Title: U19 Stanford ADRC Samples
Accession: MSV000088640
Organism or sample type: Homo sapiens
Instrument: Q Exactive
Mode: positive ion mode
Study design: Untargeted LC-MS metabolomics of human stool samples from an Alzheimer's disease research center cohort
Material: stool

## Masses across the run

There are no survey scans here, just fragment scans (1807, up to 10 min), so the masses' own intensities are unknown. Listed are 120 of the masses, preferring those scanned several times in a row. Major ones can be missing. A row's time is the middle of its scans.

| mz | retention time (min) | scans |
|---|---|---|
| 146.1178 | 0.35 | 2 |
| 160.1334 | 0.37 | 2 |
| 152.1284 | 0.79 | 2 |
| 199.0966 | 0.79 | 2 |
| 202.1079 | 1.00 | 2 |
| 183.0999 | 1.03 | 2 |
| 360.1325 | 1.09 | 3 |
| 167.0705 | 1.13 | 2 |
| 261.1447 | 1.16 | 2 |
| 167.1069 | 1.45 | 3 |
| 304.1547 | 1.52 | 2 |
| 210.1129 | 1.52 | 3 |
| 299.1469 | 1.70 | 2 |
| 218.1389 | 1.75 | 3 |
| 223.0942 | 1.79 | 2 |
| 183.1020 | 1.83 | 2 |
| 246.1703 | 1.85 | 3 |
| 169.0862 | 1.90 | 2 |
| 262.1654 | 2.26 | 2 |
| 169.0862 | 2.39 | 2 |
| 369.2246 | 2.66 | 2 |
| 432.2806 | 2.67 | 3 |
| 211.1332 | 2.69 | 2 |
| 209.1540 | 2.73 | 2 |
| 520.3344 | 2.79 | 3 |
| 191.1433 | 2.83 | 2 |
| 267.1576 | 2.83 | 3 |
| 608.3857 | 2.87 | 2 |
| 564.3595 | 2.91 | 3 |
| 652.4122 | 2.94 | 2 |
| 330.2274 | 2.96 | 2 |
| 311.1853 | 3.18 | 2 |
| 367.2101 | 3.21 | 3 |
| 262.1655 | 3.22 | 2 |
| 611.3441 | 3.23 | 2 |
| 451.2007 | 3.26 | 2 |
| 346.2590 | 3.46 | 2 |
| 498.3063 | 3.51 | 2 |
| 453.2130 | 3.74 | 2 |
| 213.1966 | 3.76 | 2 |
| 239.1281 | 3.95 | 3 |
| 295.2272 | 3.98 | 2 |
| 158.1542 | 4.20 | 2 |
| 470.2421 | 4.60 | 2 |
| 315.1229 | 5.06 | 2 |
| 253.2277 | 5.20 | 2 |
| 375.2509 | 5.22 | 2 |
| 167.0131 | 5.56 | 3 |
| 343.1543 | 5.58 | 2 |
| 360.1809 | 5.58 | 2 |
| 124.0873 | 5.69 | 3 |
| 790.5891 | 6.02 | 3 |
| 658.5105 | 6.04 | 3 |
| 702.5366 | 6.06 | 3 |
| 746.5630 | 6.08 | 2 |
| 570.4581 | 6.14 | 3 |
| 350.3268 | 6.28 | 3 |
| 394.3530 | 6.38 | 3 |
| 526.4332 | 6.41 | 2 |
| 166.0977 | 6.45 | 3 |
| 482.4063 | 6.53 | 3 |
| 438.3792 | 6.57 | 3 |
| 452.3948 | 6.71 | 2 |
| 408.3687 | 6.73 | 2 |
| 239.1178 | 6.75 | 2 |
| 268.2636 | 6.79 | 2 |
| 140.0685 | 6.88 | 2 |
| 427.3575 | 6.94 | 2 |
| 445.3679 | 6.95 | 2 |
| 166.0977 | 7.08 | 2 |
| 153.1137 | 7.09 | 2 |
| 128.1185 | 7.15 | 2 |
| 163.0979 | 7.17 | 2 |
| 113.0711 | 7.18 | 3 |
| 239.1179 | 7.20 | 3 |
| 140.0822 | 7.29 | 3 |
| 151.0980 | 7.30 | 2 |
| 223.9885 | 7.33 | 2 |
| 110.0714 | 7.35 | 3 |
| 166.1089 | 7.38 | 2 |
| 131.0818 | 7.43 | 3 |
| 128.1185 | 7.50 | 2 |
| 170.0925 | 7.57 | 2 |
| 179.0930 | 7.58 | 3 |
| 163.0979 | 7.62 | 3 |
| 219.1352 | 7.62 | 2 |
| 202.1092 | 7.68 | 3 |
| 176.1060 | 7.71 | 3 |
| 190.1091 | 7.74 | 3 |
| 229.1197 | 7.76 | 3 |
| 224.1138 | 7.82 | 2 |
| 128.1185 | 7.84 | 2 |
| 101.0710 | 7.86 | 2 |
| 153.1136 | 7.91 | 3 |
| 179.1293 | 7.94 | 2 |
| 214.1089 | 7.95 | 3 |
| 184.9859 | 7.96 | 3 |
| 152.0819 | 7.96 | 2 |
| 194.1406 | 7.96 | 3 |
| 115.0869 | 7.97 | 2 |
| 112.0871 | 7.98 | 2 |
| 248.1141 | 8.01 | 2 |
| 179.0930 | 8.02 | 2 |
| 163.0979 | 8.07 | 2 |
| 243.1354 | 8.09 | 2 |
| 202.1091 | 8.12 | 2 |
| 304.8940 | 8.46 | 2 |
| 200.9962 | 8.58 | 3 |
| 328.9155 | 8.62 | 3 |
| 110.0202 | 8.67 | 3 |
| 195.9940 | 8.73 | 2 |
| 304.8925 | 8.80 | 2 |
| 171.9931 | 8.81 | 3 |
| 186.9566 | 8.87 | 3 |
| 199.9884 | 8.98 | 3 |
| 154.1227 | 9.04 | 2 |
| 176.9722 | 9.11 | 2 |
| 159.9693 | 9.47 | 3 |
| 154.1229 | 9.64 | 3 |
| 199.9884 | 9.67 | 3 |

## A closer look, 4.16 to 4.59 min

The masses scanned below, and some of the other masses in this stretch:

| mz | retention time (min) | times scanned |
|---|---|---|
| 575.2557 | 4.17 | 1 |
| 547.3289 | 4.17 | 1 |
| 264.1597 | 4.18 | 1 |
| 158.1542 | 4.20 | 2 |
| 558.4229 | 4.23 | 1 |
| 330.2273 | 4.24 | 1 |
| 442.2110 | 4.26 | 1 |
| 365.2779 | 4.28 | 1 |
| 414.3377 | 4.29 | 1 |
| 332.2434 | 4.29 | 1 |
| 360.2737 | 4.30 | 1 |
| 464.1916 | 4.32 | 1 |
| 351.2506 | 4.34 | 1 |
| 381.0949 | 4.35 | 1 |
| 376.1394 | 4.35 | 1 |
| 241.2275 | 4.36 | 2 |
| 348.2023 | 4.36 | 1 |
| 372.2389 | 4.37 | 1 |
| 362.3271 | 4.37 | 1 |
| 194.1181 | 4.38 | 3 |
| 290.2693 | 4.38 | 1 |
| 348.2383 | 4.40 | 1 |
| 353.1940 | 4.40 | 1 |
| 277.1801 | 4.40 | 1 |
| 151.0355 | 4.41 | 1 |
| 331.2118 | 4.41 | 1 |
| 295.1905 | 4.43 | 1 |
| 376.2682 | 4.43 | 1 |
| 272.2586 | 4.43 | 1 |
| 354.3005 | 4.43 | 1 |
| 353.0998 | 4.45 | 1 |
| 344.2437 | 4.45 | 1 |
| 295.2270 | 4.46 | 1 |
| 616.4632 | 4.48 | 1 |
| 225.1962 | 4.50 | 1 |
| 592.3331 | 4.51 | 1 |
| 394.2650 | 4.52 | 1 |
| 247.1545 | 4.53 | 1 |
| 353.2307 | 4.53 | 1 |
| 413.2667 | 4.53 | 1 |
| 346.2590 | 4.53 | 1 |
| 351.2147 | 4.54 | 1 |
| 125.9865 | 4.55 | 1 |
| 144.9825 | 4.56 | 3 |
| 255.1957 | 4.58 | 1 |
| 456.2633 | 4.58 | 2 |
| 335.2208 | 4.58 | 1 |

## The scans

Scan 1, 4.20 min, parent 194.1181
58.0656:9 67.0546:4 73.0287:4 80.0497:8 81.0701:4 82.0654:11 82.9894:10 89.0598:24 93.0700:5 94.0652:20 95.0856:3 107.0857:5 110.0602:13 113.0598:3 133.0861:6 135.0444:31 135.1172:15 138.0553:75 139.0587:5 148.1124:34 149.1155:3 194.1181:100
C11H16NO2+; most likely C11H15NO2 as [M+H]+. No structure assigned.
Peak assignments: 58.0656 = C3H8N+ loss of C8H8O2; 67.0546 = C5H7+ loss of C6H9NO2; 73.0287 = C3H5O2+ loss of C8H11N; 80.0497 = C5H6N+ loss of C6H10O2; 81.0701 = C6H9+ loss of C5H7NO2; 82.0654 = C5H8N+ loss of C6H8O2; 93.0700 = C7H9+ loss of C4H7NO2; 94.0652 = C6H8N+ loss of C5H8O2; 95.0856 = C7H11+ loss of C4H5NO2; 107.0857 = C8H11+ loss of C3H5NO2; 110.0602 = C6H8NO+ loss of C5H8O; 113.0598 = C6H9O2+ loss of C5H7N; 135.0444 = C8H7O2+ loss of C3H9N; 135.1172 = C10H15+ loss of CHNO2; 138.0553 = C7H8NO2+ loss of C4H8; 148.1124 = C10H14N+ loss of CH2O2; 194.1181 = C11H16NO2+ (precursor)

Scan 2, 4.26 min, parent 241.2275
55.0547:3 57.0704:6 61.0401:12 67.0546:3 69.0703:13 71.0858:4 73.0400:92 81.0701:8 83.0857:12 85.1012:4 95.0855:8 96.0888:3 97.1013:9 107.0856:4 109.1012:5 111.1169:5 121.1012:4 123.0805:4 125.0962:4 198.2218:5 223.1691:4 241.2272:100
C14H29N2O+; most likely C14H28N2O as [M+H]+. No structure assigned.
Chance of each structure for C14H28N2O [M+H]+: 4-undecylimidazolidin-2-one, CCCCCCCCCCCC1CNC(=O)N1: 8%; 5,5-dipentyl-1,3-diazinan-2-one, CCCCCC1(CCCCC)CNC(=O)NC1: 7%; 4,5,6-tri(propan-2-yl)-1,3-diazepan-2-one, CC(C)C1CNC(=O)NC(C(C)C)C1C(C)C: 4%; CCCCCC1(CCCCC)CCNC(=O)N1 (in silico): 3%; none of these: 78%
Peak assignments: 57.0704 = C4H9+ loss of C10H20N2O; 69.0703 = C5H9+ loss of C9H20N2O; 71.0858 = C5H11+ loss of C9H18N2O; 73.0400 = C2H5N2O+ loss of C12H24; 81.0701 = C6H9+ loss of C8H20N2O; 83.0857 = C6H11+ loss of C8H18N2O; 95.0855 = C7H11+ loss of C7H18N2O; 97.1013 = C7H13+ loss of C7H16N2O; 109.1012 = C8H13+ loss of C6H16N2O; 111.1169 = C8H15+ loss of C6H14N2O; 121.1012 = C9H13+; 198.2218 = C13H28N+ loss of HNCO; 241.2272 = C14H29N2O+ (precursor)

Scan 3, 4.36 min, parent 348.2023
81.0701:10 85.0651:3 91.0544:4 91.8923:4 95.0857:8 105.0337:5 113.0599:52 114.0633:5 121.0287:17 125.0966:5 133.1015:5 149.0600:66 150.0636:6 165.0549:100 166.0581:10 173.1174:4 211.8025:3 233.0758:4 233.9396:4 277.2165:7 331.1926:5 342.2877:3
Ion formula probably C16H30NO7+.
Chance of each structure for C16H26O7 [M+NH4]+: Tetraethylene glycol dimethacrylate, C=C(C)C(=O)OCCOCCOCCOCCOC(=O)C(=C)C: 43%; none of these: 57%
Peak assignments: 81.0701 = C6H9+; 91.0544 = C7H7+; 95.0857 = C7H11+; 105.0337 = C7H5O+; 113.0599 = C6H9O2+; 121.0287 = C7H5O2+; 125.0966 = C8H13O+; 133.1015 = C10H13+; 149.0600 = C9H9O2+; 165.0549 = C9H9O3+

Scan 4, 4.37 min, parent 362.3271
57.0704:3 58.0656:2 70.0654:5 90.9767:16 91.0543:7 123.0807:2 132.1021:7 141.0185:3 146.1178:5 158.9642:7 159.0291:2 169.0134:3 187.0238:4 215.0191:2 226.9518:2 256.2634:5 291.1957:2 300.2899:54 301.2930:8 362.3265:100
Ion formula probably C20H44NO4+.
Chance of each structure for C20H43NO4 [M+H]+: CCCCCCCCCCCCN(CCOCCO)CCOCCO: 53%; none of these: 47%
Peak assignments: 57.0704 = C4H9+; 58.0656 = C3H8N+; 70.0654 = C4H8N+; 91.0543 = C7H7+; 132.1021 = C6H14NO2+; 146.1178 = C7H16NO2+; 256.2634 = C16H34NO+ loss of C4H10O3; 300.2899 = C18H38NO2+ loss of C2H6O2; 362.3265 = C20H44NO4+ (precursor)

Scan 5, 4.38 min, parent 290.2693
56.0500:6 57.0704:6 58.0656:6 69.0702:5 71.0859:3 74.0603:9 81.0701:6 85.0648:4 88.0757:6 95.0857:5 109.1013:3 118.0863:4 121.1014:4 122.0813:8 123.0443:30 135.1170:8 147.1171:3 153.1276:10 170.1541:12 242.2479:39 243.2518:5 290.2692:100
Ion formula probably C16H36NO3+.
Chance of each structure for C16H32O3 [M+NH4]+: 16-hydroxypalmitic acid, O=C(O)CCCCCCCCCCCCCCCO: 25%; none of these: 75%
Peak assignments: 56.0500 = C3H6N+; 57.0704 = C4H9+; 58.0656 = C3H8N+; 69.0702 = C5H9+; 71.0859 = C5H11+; 74.0603 = C3H8NO+; 81.0701 = C6H9+; 85.0648 = C5H9O+; 88.0757 = C4H10NO+; 95.0857 = C7H11+; 109.1013 = C8H13+; 118.0863 = C5H12NO2+ loss of C11H24O; 121.1014 = C9H13+; 122.0813 = C4H12NO3+ loss of C12H24; 135.1170 = C10H15+; 147.1171 = C11H15+; 153.1276 = C10H17O+; 242.2479 = C15H32NO+ loss of CH4O2; 290.2692 = C16H36NO3+ (precursor)

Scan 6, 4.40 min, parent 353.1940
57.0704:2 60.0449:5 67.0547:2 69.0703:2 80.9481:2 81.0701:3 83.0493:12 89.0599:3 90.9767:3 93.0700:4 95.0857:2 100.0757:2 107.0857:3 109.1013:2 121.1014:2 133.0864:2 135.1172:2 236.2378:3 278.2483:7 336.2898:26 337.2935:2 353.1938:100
Composition C17H30NaO6+; not identified further. Another ion of the same compound would help confirm this.

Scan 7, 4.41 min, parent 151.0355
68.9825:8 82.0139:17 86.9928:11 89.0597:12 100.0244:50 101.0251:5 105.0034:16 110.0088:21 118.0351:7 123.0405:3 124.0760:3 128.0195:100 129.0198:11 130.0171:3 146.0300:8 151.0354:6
Reads as magnesium adduct ion (MgC5H7N2O2+).

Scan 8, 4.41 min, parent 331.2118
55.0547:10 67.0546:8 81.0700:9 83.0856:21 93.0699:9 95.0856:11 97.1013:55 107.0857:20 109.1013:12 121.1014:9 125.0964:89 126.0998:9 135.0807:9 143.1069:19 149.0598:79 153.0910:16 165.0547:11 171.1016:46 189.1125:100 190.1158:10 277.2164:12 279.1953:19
C17H31O6+; most likely C17H30O6 as [M+H]+. No structure assigned.
Peak assignments: 55.0547 = C4H7+; 67.0546 = C5H7+; 81.0700 = C6H9+; 83.0856 = C6H11+; 93.0699 = C7H9+; 95.0856 = C7H11+; 97.1013 = C7H13+; 107.0857 = C8H11+; 109.1013 = C8H13+; 121.1014 = C9H13+; 125.0964 = C8H13O+; 135.0807 = C9H11O+; 143.1069 = C8H15O2+ loss of C9H16O4; 149.0598 = C9H9O2+; 153.0910 = C9H13O2+ loss of C8H18O4; 165.0547 = C9H9O3+; 171.1016 = C9H15O3+ loss of C8H16O3; 189.1125 = C9H17O4+ loss of C8H14O2

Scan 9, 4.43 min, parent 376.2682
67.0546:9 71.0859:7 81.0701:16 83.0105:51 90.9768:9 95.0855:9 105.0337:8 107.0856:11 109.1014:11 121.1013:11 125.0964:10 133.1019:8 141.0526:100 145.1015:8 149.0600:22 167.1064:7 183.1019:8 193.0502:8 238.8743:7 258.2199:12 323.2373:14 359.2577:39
Low-mass fragments fit 145.1015 C11H13+, 133.1019 C10H13+, 125.0964 C8H13O+, 121.1013 C9H13+, 109.1014 C8H13+, 107.0856 C8H11+, 95.0855 C7H11+, 81.0701 C6H9+, 71.0859 C5H11+, 67.0546 C5H7+.

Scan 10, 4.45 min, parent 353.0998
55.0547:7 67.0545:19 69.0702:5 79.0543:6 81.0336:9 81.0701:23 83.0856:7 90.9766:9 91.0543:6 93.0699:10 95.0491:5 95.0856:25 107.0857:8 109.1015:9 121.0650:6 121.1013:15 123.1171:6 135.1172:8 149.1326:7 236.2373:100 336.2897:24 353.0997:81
Composition C18H18NaO6+; not identified further. Another ion of the same compound would help confirm this.

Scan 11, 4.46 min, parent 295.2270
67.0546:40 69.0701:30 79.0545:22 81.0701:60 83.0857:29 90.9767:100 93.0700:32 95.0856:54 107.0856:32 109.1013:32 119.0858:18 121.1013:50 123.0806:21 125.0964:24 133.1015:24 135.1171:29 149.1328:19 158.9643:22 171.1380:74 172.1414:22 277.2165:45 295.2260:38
C18H31O3+; most likely C18H30O3 as [M+H]+. No structure assigned.
Peak assignments: 67.0546 = C5H7+; 69.0701 = C5H9+; 79.0545 = C6H7+; 81.0701 = C6H9+; 83.0857 = C6H11+; 93.0700 = C7H9+; 95.0856 = C7H11+; 107.0856 = C8H11+ loss of C10H20O3; 109.1013 = C8H13+ loss of C10H18O3; 119.0858 = C9H11+ loss of C9H20O3; 121.1013 = C9H13+ loss of C9H18O3; 123.0806 = C8H11O+ loss of C10H20O2; 125.0964 = C8H13O+ loss of C10H18O2; 133.1015 = C10H13+ loss of C8H18O3; 135.1171 = C10H15+ loss of C8H16O3; 149.1328 = C11H17+ loss of C7H14O3; 171.1380 = C10H19O2+ loss of C8H12O; 277.2165 = C18H29O2+ loss of H2O; 295.2260 = C18H31O3+ (precursor)

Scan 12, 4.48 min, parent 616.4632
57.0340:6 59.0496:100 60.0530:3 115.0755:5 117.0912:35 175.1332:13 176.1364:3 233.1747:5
Likely PPG (10), CC(O)COC(C)COC(C)COC(C)COC(C)COC(C)COC(C)COC(C)COC(C)COC(C)CO (C30H62O11, [M+NH4]+). Likely class: Organooxygen compounds.
Chance of each structure for C30H62O11 [M+NH4]+: PPG (10), CC(O)COC(C)COC(C)COC(C)COC(C)COC(C)COC(C)COC(C)COC(C)COC(C)CO: 81%; CC(O)COC(C)COC(C)COC(C)COC(C)COCC(C)OCC(C)OCC(C)OCC(C)OCC(C)O: 6%; none of these: 13%
Peak assignments: 57.0340 = C3H5O+; 59.0496 = C3H7O+; 115.0755 = C6H11O2+; 117.0912 = C6H13O2+; 175.1332 = C9H19O3+; 233.1747 = C12H25O4+

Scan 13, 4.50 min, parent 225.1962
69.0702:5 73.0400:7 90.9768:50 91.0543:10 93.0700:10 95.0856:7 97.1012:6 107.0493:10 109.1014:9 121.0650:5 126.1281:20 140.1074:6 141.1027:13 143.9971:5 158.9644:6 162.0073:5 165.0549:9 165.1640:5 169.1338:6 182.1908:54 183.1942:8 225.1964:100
Ion formula probably C13H25N2O+. This spectrum alone may not be enough to confirm it.
Peak assignments: 69.0702 = C5H9+ loss of C8H16N2O; 73.0400 = C2H5N2O+ loss of C11H20; 91.0543 = C7H7+; 93.0700 = C7H9+ loss of C6H16N2O; 95.0856 = C7H11+ loss of C6H14N2O; 97.1012 = C7H13+ loss of C6H12N2O; 107.0493 = C7H7O+; 109.1014 = C8H13+ loss of C5H12N2O; 121.0650 = C8H9O+; 126.1281 = C8H16N+ loss of C5H9NO; 140.1074 = C8H14NO+ loss of C5H11N; 141.1027 = C7H13N2O+ loss of C6H12; 165.1640 = C12H21+ loss of CH4N2O; 169.1338 = C9H17N2O+ loss of C4H8; 182.1908 = C12H24N+ loss of HNCO; 225.1964 = C13H25N2O+ (precursor)

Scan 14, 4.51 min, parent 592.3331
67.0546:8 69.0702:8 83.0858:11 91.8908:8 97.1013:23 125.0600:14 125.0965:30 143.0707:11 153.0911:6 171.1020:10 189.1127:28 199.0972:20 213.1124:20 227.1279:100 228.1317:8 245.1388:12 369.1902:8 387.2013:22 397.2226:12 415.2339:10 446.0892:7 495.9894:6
Ion formula probably C28H50NO12+.
Peak assignments: 67.0546 = C5H7+; 69.0702 = C5H9+; 83.0858 = C6H11+; 97.1013 = C7H13+; 125.0600 = C7H9O2+; 125.0965 = C8H13O+; 143.0707 = C7H11O3+; 153.0911 = C9H13O2+; 171.1020 = C9H15O3+; 189.1127 = C9H17O4+; 199.0972 = C10H15O4+; 213.1124 = C11H17O4+; 227.1279 = C12H19O4+; 245.1388 = C12H21O5+; 369.1902 = C19H29O7+; 387.2013 = C19H31O8+; 397.2226 = C21H33O7+ loss of C7H17NO5; 415.2339 = C21H35O8+ loss of C7H15NO4

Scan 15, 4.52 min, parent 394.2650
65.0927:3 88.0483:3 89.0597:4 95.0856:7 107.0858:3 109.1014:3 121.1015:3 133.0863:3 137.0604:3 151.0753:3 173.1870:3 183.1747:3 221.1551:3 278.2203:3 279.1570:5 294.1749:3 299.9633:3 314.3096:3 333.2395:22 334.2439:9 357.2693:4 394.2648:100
C21H38NaO5+; most likely C21H38O5 as [M+Na]+. No structure assigned. What was isolated is the M+1 isotope of that ion.

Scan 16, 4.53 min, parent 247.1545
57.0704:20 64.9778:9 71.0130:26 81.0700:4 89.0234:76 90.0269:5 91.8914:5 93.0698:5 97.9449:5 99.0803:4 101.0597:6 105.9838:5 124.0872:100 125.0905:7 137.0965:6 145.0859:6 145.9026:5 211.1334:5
Composition C12H23O5+; not identified further.
Peak assignments: 57.0704 = C4H9+ loss of C8H14O5; 71.0130 = C3H3O2+ loss of C9H20O3; 81.0700 = C6H9+ loss of C6H14O5; 89.0234 = C3H5O3+ loss of C9H18O2; 93.0698 = C7H9+; 99.0803 = C6H11O+ loss of C6H12O4; 101.0597 = C5H9O2+ loss of C7H14O3; 137.0965 = C9H13O+; 145.0859 = C7H13O3+ loss of C5H10O2; 211.1334 = C12H19O3+ loss of 2 H2O

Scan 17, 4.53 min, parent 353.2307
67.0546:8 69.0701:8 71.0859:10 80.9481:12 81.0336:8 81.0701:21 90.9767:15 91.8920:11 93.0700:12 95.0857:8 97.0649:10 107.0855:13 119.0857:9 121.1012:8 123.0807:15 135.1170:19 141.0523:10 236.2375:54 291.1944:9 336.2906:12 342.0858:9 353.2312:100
Ion formula probably C18H34NaO5+. A better scan would help confirm this.
Peak assignments: 67.0546 = C5H7+; 69.0701 = C5H9+; 71.0859 = C5H11+; 81.0336 = C5H5O+; 81.0701 = C6H9+; 93.0700 = C7H9+; 95.0857 = C7H11+; 97.0649 = C6H9O+; 107.0855 = C8H11+; 119.0857 = C9H11+; 121.1012 = C9H13+; 123.0807 = C8H11O+; 135.1170 = C10H15+; 141.0523 = C5H10NaO3+; 291.1944 = C16H28NaO3+ loss of C2H6O2; 353.2312 = C18H34NaO5+ (precursor)

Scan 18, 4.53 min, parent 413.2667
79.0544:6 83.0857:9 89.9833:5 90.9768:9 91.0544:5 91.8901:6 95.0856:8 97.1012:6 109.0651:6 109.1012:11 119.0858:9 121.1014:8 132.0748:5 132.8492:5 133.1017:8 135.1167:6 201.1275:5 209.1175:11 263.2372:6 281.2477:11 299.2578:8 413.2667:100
Ion formula probably C24H38NaO4+.
Chance of each structure for C24H38O4 [M+Na]+: Merulinic acid B, CC(O)CCCCCCC=CCCCCCCCc1cccc(O)c1C(=O)O: 14%; CCCCCC(O)C=CCCCCCCCc1cccc(OC)c1C(=O)OC: 3%; none of these: 83%
Peak assignments: 79.0544 = C6H7+; 83.0857 = C6H11+; 91.0544 = C7H7+; 95.0856 = C7H11+; 97.1012 = C7H13+; 109.0651 = C7H9O+; 109.1012 = C8H13+; 119.0858 = C9H11+; 121.1014 = C9H13+; 133.1017 = C10H13+; 135.1167 = C10H15+; 201.1275 = C14H17O+; 209.1175 = C12H17O3+; 263.2372 = C18H31O+ loss of C6H7NaO3; 281.2477 = C18H33O2+ loss of C6H5NaO2; 299.2578 = C18H35O3+ loss of C6H3NaO; 413.2667 = C24H38NaO4+ (precursor)

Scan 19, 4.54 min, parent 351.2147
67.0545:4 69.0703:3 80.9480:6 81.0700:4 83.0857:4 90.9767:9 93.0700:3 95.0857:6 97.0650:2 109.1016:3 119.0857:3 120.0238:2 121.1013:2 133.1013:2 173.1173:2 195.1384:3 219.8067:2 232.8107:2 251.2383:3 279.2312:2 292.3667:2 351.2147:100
C18H32NaO5+; most likely C18H32O5 as [M+Na]+. No structure assigned. A better scan would help confirm this.
Peak assignments: 67.0545 = C5H7+; 69.0703 = C5H9+; 81.0700 = C6H9+; 83.0857 = C6H11+; 93.0700 = C7H9+; 95.0857 = C7H11+; 97.0650 = C6H9O+; 109.1016 = C8H13+; 119.0857 = C9H11+; 121.1013 = C9H13+; 133.1013 = C10H13+; 173.1173 = C9H17O3+ loss of C9H15NaO2; 195.1384 = C12H19O2+ loss of C6H13NaO3; 351.2147 = C18H32NaO5+ (precursor)

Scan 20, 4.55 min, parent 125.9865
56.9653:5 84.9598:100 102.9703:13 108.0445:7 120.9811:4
Reads as calcium adduct ion (CaC3H4NO2+).

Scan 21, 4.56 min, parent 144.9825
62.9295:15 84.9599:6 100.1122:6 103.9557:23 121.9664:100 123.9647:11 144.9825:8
Reads as inorganic or metal-containing ion.

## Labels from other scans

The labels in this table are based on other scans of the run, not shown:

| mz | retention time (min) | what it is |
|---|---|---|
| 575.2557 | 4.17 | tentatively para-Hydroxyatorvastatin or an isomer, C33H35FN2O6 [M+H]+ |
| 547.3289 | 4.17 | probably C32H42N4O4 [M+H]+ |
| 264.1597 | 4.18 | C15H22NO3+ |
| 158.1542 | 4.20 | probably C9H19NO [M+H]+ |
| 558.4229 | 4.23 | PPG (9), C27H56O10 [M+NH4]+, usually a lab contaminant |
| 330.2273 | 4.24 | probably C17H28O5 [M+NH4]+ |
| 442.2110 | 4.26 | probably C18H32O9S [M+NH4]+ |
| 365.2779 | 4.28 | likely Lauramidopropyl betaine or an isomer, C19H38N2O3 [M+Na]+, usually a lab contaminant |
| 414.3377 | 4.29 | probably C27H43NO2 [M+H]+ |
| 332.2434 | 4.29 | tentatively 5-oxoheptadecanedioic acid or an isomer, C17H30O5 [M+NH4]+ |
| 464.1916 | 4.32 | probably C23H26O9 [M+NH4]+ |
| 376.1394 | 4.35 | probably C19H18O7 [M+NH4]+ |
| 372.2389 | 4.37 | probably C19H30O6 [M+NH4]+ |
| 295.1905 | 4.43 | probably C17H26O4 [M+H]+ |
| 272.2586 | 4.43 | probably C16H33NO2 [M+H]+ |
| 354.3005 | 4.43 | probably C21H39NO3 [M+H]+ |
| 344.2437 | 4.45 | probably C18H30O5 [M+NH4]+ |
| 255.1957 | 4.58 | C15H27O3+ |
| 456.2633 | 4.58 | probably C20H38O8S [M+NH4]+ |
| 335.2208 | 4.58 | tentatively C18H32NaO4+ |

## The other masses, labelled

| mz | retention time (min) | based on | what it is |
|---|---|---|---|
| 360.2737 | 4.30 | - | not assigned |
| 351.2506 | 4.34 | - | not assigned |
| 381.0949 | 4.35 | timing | probably [M+Na]+ of the molecule that gives 376.1394 (C19H18O7) |
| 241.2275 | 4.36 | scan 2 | probably C14H28N2O [M+H]+ |
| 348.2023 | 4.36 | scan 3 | tentatively C16H30NO7+ |
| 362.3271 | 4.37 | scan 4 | tentatively C20H44NO4+ |
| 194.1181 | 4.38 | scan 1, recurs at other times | probably C11H15NO2 [M+H]+ (perhaps background, or a peak's tail) |
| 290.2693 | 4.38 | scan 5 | tentatively C16H36NO3+ |
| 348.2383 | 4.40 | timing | probably [M+NH4]+ of the molecule that gives 331.2118 (C17H30O6) |
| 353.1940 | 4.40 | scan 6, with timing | probably [M+Na]+ of the molecule that gives 331.2118 (C17H30O6) |
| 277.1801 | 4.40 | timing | probably [M+H-H2O]+ of the molecule that gives 295.1905 (C17H26O4) |
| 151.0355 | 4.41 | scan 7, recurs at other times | probably a magnesium adduct ion (perhaps background, or a peak's tail) |
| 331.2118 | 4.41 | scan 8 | probably C17H30O6 [M+H]+ |
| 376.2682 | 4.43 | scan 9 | not assigned |
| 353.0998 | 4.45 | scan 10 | probably C18H18NaO6+ |
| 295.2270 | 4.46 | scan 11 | probably C18H30O3 [M+H]+ |
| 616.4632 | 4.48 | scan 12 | likely PPG (10), C30H62O11 [M+NH4]+, usually a lab contaminant |
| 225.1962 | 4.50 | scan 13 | tentatively C13H25N2O+ |
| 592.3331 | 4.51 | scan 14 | tentatively C28H50NO12+ |
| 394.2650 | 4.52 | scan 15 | perhaps an isotope peak of C21H38NaO5+ |
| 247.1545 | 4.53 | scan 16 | C12H23O5+ |
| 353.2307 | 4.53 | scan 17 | tentatively C18H34NaO5+ |
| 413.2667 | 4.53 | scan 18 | tentatively C24H38NaO4+ |
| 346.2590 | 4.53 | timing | probably [M+NH4]+ of the molecule that gives 351.2147 (C18H32O5) |
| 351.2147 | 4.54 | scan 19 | probably C18H32O5 [M+Na]+ |
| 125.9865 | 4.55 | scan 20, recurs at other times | probably a calcium adduct ion (perhaps background, or a peak's tail) |
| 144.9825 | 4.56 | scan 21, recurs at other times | probably an inorganic or metal-containing ion (perhaps background, or a peak's tail) |

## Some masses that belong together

- At 4.35 min, 2 masses probably come from one molecule, C19H18O7: 376.1394 [M+NH4]+ and 381.0949 [M+Na]+.
- At 4.41 min, 3 masses probably come from one molecule, C17H30O6: 331.2118 [M+H]+, 353.1940 [M+Na]+ and 348.2383 [M+NH4]+.
- At 4.43 min, 2 masses probably come from one molecule, C17H26O4: 295.1905 [M+H]+ and 277.1801 [M+H-H2O]+.
- At 4.54 min, 2 masses probably come from one molecule, C18H32O5: 351.2147 [M+Na]+ and 346.2590 [M+NH4]+.